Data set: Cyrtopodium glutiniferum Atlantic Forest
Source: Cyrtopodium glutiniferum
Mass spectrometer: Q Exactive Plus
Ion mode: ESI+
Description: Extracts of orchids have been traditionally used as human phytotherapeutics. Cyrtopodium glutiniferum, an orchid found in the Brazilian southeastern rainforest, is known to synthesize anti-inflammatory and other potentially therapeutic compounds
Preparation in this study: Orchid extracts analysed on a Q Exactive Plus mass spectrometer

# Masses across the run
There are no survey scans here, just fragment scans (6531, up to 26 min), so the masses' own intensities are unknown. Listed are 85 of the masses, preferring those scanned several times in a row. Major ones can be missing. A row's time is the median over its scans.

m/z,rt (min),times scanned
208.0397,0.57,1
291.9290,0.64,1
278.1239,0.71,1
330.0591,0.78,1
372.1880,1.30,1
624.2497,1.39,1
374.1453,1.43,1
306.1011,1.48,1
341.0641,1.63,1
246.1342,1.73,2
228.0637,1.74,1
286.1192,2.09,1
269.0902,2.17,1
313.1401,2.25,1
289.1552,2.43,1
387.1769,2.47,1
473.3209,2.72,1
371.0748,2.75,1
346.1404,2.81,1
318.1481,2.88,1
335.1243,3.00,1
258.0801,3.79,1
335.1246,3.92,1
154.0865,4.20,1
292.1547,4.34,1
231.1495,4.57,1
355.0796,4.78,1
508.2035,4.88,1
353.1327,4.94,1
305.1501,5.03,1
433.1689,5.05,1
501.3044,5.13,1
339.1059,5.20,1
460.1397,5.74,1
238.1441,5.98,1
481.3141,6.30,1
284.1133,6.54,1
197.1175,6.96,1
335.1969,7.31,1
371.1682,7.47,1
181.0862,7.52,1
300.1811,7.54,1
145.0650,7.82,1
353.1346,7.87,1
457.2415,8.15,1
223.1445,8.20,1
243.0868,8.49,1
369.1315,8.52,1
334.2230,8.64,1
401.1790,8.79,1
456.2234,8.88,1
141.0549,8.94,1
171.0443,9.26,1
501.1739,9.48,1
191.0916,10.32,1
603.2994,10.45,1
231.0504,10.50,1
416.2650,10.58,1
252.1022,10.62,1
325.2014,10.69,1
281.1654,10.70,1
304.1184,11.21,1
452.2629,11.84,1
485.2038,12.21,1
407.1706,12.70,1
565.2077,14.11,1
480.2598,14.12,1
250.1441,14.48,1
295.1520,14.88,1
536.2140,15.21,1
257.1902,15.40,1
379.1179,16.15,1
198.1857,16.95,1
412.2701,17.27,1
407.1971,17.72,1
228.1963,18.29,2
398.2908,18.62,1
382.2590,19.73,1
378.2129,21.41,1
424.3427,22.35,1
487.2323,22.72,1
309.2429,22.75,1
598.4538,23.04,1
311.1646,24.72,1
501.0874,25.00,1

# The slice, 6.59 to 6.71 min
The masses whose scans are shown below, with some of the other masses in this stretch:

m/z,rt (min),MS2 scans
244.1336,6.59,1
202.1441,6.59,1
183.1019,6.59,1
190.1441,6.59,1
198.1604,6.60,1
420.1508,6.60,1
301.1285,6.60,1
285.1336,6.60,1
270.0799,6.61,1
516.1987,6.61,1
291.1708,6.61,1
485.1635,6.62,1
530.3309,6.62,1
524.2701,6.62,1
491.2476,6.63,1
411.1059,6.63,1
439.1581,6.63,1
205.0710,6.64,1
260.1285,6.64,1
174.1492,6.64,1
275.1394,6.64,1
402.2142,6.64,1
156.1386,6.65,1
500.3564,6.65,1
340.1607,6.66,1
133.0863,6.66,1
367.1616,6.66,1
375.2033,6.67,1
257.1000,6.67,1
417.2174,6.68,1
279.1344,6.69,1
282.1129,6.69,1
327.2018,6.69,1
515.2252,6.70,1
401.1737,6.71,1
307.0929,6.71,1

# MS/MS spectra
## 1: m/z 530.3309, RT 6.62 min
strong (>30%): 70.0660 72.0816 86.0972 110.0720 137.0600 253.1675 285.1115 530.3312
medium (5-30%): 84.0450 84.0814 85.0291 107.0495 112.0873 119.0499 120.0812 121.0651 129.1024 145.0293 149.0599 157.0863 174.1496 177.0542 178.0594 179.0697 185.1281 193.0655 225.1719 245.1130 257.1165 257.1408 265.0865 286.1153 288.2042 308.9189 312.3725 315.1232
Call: By mass alone: 174.1496 C9H20NO2+, 157.0863 C8H13O3+, 121.0651 C8H9O+, 120.0812 C8H10N+, 112.0873 C5H10N3+, 110.0720 C5H8N3+, 107.0495 C7H7O+, 86.0972 C5H12N+, 85.0291 C4H5O2+, 84.0814 C5H10N+, 84.0450 C4H6NO+, 72.0816 C4H10N+.

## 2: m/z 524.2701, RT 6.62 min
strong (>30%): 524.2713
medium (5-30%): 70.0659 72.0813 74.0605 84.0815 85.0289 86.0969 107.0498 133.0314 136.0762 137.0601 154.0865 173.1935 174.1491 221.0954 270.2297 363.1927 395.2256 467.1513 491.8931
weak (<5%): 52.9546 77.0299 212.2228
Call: Ion C22H39N5NaO8+, likely [M+Na]+ of C22H39N5O8; structure open. Another ion of the same compound would help confirm this. Confidence 0.92.
Peak formulas, by exact mass:
- 70.0659 C4H8N+
- 72.0813 C4H10N+
- 74.0605 C3H8NO+
- 84.0815 C5H10N+
- 85.0289 C4H5O2+
- 86.0969 C5H12N+
- 107.0498 C7H7O+
- 136.0762 C8H10NO+
- 137.0601 C8H9O2+
- 154.0865 C8H12NO2+
- 174.1491 C9H20NO2+
- 270.2297 C13H28N5O+
- 363.1927 C19H27N2O5+
- 524.2713 C22H39N5NaO8+ precursor

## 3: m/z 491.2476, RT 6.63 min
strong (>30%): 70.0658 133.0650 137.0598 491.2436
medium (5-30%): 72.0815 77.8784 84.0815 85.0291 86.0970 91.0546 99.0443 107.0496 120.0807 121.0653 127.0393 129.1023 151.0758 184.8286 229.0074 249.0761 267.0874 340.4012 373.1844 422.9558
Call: By mass alone: 133.0650 C9H9O+, 127.0393 C6H7O3+, 121.0653 C8H9O+, 107.0496 C7H7O+, 99.0443 C5H7O2+, 91.0546 C7H7+, 86.0970 C5H12N+, 85.0291 C4H5O2+, 84.0815 C5H10N+, 72.0815 C4H10N+, 70.0658 C4H8N+.

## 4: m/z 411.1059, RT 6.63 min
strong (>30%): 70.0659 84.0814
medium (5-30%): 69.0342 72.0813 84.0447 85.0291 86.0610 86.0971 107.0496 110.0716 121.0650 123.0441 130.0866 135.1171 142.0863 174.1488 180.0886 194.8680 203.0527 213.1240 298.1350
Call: By mass alone: 135.1171 C10H15+, 130.0866 C6H12NO2+, 121.0650 C8H9O+, 110.0716 C5H8N3+, 107.0496 C7H7O+, 86.0971 C5H12N+, 85.0291 C4H5O2+, 84.0814 C5H10N+, 84.0447 C4H6NO+, 72.0813 C4H10N+, 70.0659 C4H8N+, 69.0342 C4H5O+.

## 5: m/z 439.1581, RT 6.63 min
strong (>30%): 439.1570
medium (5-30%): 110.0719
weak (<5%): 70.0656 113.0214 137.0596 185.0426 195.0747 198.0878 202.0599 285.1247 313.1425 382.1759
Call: By mass alone: 110.0719 C5H8N3+, 70.0656 C4H8N+.

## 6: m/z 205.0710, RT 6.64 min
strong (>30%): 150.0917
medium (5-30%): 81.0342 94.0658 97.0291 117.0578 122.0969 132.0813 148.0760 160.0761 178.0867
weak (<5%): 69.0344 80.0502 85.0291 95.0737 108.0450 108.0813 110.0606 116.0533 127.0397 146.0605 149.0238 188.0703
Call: The ion is C8H13O6+. This scan alone may not settle the call. Much of the strong signal is not assigned to this ion.

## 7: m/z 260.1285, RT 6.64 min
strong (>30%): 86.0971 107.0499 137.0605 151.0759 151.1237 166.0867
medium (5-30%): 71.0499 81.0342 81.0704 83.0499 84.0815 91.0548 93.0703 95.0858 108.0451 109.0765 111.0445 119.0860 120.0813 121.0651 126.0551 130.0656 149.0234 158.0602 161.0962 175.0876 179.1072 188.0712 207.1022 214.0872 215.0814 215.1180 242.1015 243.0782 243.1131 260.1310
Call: Ion C15H18NO3+, likely [M+H]+ of C15H17NO3; structure open. Confidence 0.76.
Peak formulas, by exact mass:
- 71.0499 C4H7O+
- 81.0342 C5H5O+
- 81.0704 C6H9+
- 83.0499 C5H7O+
- 84.0815 C5H10N+
- 86.0971 C5H12N+
- 91.0548 C7H7+
- 93.0703 C7H9+
- 95.0858 C7H11+
- 107.0499 C7H7O+
- 108.0451 C6H6NO+
- 111.0445 C6H7O2+
- 119.0860 C9H11+
- 120.0813 C8H10N+
- 121.0651 C8H9O+
- 126.0551 C6H8NO2+
- 130.0656 C9H8N+
- 137.0605 C8H9O2+
- 149.0234 C8H5O3+
- 151.0759 C9H11O2+
- 158.0602 C10H8NO+
- 161.0962 C11H13O+ (C4H5NO2 lost)
- 166.0867 C9H12NO2+ (C6H6O lost)
- 179.1072 C11H15O2+ (C4H3NO lost)
- 188.0712 C11H10NO2+ (C4H8O lost)
- 207.1022 C12H15O3+ (C3H3N lost)
- 214.0872 C13H12NO2+ (C2H6O lost)
- 260.1310 C15H18NO3+ precursor

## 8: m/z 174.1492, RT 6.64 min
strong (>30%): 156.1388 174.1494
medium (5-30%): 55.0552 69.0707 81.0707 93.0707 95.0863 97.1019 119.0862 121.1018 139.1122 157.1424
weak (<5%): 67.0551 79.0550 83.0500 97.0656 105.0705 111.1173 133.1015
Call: The ion is C9H20NO2+. Confidence 1.00.
Peak formulas, by exact mass:
- 55.0552 C4H7+
- 69.0707 C5H9+
- 81.0707 C6H9+
- 93.0707 C7H9+
- 95.0863 C7H11+
- 97.0656 C6H9O+
- 97.1019 C7H13+ (C2H7NO2 lost)
- 121.1018 C9H13+ (2 H2O + NH3 lost)
- 139.1122 C9H15O+ (H2O + NH3 lost)
- 156.1388 C9H18NO+ (H2O lost)
- 174.1494 C9H20NO2+ precursor

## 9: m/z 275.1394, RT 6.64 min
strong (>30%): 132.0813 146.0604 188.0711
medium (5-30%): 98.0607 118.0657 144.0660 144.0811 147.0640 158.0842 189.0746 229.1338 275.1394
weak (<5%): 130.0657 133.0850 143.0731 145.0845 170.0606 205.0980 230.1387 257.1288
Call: Tentatively 3-(1H-indol-3-yl)-2-(2-methylpropanamido)propanoic acid, CC(C)C(=O)NC(Cc1c[nH]c2ccccc12)C(=O)O or a related isomer (C15H18N2O3, [M+H]+). Confidence 0.52.
Peak formulas, by exact mass:
- 98.0607 C5H8NO+
- 118.0657 C8H8N+
- 132.0813 C9H10N+
- 144.0660 C6H10NO3+
- 144.0811 C10H10N+
- 146.0604 C9H8NO+
- 170.0606 C11H8NO+
- 188.0711 C11H10NO2+ (C4H9NO lost)
- 229.1338 C14H17N2O+ (CH2O2 lost)
- 257.1288 C15H17N2O2+ (H2O lost)
- 275.1394 C15H19N2O3+ precursor

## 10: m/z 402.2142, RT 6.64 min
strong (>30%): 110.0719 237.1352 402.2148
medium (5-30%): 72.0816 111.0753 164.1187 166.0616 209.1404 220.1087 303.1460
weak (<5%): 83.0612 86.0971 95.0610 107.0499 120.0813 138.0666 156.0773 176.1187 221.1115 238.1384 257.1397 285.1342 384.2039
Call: Ion C20H28N5O4+, likely [M+H]+ of C20H27N5O4; structure open. Confidence 0.99.
Possible structures for C20H27N5O4 [M+H]+ (probability):
- 57% CC(C)C(N)C(=O)NC(Cc1cnc[nH]1)C(=O)NC(Cc1ccccc1)C(=O)O
- 43% not listed
Peak formulas, by exact mass:
- 72.0816 C4H10N+
- 110.0719 C5H8N3+
- 138.0666 C6H8N3O+
- 156.0773 C6H10N3O2+
- 164.1187 C9H14N3+
- 166.0616 C7H8N3O2+
- 209.1404 C10H17N4O+
- 220.1087 C11H14N3O2+
- 237.1352 C11H17N4O2+
- 303.1460 C15H19N4O3+ (C5H9NO lost)
- 402.2148 C20H28N5O4+ precursor

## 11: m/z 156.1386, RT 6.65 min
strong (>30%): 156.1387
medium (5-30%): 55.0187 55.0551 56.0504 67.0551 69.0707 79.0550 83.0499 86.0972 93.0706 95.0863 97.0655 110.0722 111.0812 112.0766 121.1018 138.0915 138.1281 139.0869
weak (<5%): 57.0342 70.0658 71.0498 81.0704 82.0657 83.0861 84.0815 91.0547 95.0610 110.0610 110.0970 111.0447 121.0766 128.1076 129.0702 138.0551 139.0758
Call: The ion is C9H18NO+. Confidence 0.99.
Possible structures for C9H19NO2 [M+H-H2O]+ (probability):
- 15% 9-aminononanoic acid, NCCCCCCCCC(=O)O
- 85% not listed
Peak formulas, by exact mass:
- 55.0187 C3H3O+
- 55.0551 C4H7+
- 56.0504 C3H6N+
- 57.0342 C3H5O+ (C6H13N lost)
- 67.0551 C5H7+ (C4H11NO lost)
- 69.0707 C5H9+ (C4H9NO lost)
- 70.0658 C4H8N+ (C5H10O lost)
- 71.0498 C4H7O+ (C5H11N lost)
- 79.0550 C6H7+
- 81.0704 C6H9+ (C3H9NO lost)
- 82.0657 C5H8N+ (C4H10O lost)
- 83.0499 C5H7O+ (C4H11N lost)
- 83.0861 C6H11+ (C3H7NO lost)
- 84.0815 C5H10N+ (C4H8O lost)
- 86.0972 C5H12N+ (C4H6O lost)
- 93.0706 C7H9+
- 95.0863 C7H11+ (C2H7NO lost)
- 97.0655 C6H9O+ (C3H9N lost)
- 110.0970 C7H12N+ (C2H6O lost)
- 111.0812 C7H11O+ (C2H7N lost)
- 112.0766 C6H10NO+ (C3H8 lost)
- 121.1018 C9H13+ (H2O + NH3 lost)
- 128.1076 C7H14NO+ (C2H4 lost)
- 138.1281 C9H16N+ (H2O lost)
- 156.1387 C9H18NO+ precursor

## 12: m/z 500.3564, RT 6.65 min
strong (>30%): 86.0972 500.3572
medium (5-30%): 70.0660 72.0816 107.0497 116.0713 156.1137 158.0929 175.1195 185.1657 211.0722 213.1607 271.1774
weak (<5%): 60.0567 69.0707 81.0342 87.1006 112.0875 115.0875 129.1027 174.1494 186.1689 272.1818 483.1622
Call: Ion C23H46N7O5+, likely [M+H]+ of C23H45N7O5; structure open. Confidence 0.96.
Peak formulas, by exact mass:
- 70.0660 C4H8N+
- 72.0816 C4H10N+
- 86.0972 C5H12N+
- 107.0497 C7H7O+
- 112.0875 C5H10N3+
- 115.0875 C5H11N2O+
- 116.0713 C5H10NO2+
- 156.1137 C7H14N3O+
- 158.0929 C6H12N3O2+
- 175.1195 C6H15N4O2+
- 185.1657 C10H21N2O+
- 211.0722 C9H11N2O4+
- 213.1607 C11H21N2O2+
- 271.1774 C12H23N4O3+
- 500.3572 C23H46N7O5+ precursor

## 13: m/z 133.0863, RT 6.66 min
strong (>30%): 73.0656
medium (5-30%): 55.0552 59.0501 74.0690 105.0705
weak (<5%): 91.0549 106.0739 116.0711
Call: Ion C6H13O3+, likely [M+H]+ of C6H12O3; structure open. Confidence 0.97.
Peak formulas, by exact mass:
- 55.0552 C4H7+ (C2H6O3 lost)
- 59.0501 C3H7O+ (C3H6O2 lost)
- 73.0656 C4H9O+ (C2H4O2 lost)

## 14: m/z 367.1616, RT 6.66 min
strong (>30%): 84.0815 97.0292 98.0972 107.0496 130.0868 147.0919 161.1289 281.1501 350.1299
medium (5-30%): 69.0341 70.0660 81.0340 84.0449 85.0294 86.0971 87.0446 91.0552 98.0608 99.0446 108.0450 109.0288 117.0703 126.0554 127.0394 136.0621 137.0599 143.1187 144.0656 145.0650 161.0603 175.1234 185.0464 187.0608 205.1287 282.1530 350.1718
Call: Ion C16H23N4O6+, likely [M+H]+ of C16H22N4O6; structure open. This scan alone may not settle the call. Confidence 0.84.
Peak formulas, by exact mass:
- 69.0341 C4H5O+
- 70.0660 C4H8N+
- 81.0340 C5H5O+
- 84.0449 C4H6NO+
- 84.0815 C5H10N+
- 85.0294 C4H5O2+
- 86.0971 C5H12N+
- 87.0446 C4H7O2+
- 91.0552 C7H7+
- 97.0292 C5H5O2+
- 98.0608 C5H8NO+
- 98.0972 C6H12N+
- 99.0446 C5H7O2+
- 107.0496 C7H7O+
- 108.0450 C6H6NO+
- 109.0288 C6H5O2+
- 117.0703 C9H9+
- 126.0554 C6H8NO2+
- 127.0394 C6H7O3+
- 130.0868 C6H12NO2+
- 136.0621 C4H10NO4+
- 137.0599 C8H9O2+
- 143.1187 C7H15N2O+
- 144.0656 C6H10NO3+
- 145.0650 C10H9O+
- 147.0919 C9H11N2+
- 161.0603 C10H9O2+
- 161.1289 C7H17N2O2+
- 175.1234 C11H15N2+
- 185.0464 C9H5N4O+
- 187.0608 C8H11O5+
- 281.1501 C14H21N2O4+ (C2H2N2O2 lost)

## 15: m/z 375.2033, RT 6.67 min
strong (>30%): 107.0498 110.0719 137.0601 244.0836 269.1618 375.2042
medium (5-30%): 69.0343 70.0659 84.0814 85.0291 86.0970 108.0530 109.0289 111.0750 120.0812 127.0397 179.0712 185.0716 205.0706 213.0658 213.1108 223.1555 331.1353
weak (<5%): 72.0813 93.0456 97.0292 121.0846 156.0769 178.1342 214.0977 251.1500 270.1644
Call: Ion formula probably C19H27N4O4+. Confidence 0.61.
Peak formulas, by exact mass:
- 69.0343 C4H5O+
- 70.0659 C4H8N+
- 84.0814 C5H10N+
- 85.0291 C4H5O2+
- 86.0970 C5H12N+
- 107.0498 C7H7O+
- 109.0289 C6H5O2+
- 110.0719 C5H8N3+
- 120.0812 C8H10N+
- 127.0397 C6H7O3+
- 137.0601 C8H9O2+
- 179.0712 C10H11O3+
- 185.0716 C11H9N2O+
- 223.1555 C11H19N4O+
- 269.1618 C12H21N4O3+
- 375.2042 C19H27N4O4+ precursor

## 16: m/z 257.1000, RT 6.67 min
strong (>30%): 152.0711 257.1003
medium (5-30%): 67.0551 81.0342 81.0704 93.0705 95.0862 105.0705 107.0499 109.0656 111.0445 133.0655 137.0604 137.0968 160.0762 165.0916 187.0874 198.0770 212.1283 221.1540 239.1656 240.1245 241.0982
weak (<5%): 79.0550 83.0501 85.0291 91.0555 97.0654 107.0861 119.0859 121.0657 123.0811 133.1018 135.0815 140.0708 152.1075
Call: By mass alone: 160.0762 C10H10NO+, 152.1075 C9H14NO+, 152.0711 C8H10NO2+, 133.1018 C10H13+, 121.0657 C8H9O+, 119.0859 C9H11+, 107.0861 C8H11+, 107.0499 C7H7O+, 105.0705 C8H9+, 97.0654 C6H9O+, 95.0862 C7H11+, 93.0705 C7H9+, 85.0291 C4H5O2+, 81.0704 C6H9+, 81.0342 C5H5O+, 79.0550 C6H7+.

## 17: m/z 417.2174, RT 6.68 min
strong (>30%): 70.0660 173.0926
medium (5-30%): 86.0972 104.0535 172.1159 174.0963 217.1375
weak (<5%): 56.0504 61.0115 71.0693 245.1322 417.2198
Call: Ion C18H33N4O5S+, likely [M+H]+ of C18H32N4O5S; structure open. Confidence 0.99.
Possible structures for C18H32N4O5S [M+H]+ (probability):
- 9% CSCCC(N)C(=O)NC(CC(C)C)C(=O)N1CCCC1C(=O)NCC(=O)O (in silico)
- 5% CCC(C)C(NC(=O)C(N)CCSC)C(=O)N1CCCC1C(=O)NCC(=O)O (in silico)
- 86% not listed
Peak formulas, by exact mass:
- 70.0660 C4H8N+
- 86.0972 C5H12N+
- 104.0535 C4H10NS+
- 172.1159 C9H18NS+
- 173.0926 C7H13N2O3+
- 217.1375 C10H21N2OS+
- 417.2198 C18H33N4O5S+ precursor

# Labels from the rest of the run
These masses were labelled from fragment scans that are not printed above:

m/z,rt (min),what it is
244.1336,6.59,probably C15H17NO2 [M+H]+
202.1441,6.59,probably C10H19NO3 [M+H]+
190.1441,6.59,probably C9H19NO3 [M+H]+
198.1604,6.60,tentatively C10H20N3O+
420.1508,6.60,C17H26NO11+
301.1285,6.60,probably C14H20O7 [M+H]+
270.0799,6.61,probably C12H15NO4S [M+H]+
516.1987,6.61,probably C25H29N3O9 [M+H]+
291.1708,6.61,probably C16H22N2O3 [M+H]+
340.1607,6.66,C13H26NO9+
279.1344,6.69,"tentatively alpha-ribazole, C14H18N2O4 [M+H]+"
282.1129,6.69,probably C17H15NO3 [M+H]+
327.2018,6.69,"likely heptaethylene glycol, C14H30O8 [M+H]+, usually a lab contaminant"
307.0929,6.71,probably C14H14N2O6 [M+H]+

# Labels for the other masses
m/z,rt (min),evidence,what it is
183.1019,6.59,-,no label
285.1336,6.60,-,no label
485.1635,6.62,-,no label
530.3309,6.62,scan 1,no label
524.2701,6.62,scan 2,probably C22H39N5O8 [M+Na]+
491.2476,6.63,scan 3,no label
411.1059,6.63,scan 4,no label
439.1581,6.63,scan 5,no label
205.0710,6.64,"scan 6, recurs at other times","probably C8H13O6+ (the spectrum may be mixed) (perhaps background, or a peak's tail)"
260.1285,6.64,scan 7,probably C15H17NO3 [M+H]+
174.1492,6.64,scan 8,C9H20NO2+
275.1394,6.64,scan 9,"tentatively 3-(1H-indol-3-yl)-2-(2-methylpropanamido)propanoic acid or an isomer, C15H18N2O3 [M+H]+"
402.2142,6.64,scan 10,probably C20H27N5O4 [M+H]+
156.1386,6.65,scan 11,C9H18NO+
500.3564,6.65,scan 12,probably C23H45N7O5 [M+H]+
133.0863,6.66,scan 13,probably C6H12O3 [M+H]+
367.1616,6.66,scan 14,probably C16H22N4O6 [M+H]+
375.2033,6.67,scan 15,tentatively C19H27N4O4+
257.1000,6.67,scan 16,no label
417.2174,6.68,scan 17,probably C18H32N4O5S [M+H]+
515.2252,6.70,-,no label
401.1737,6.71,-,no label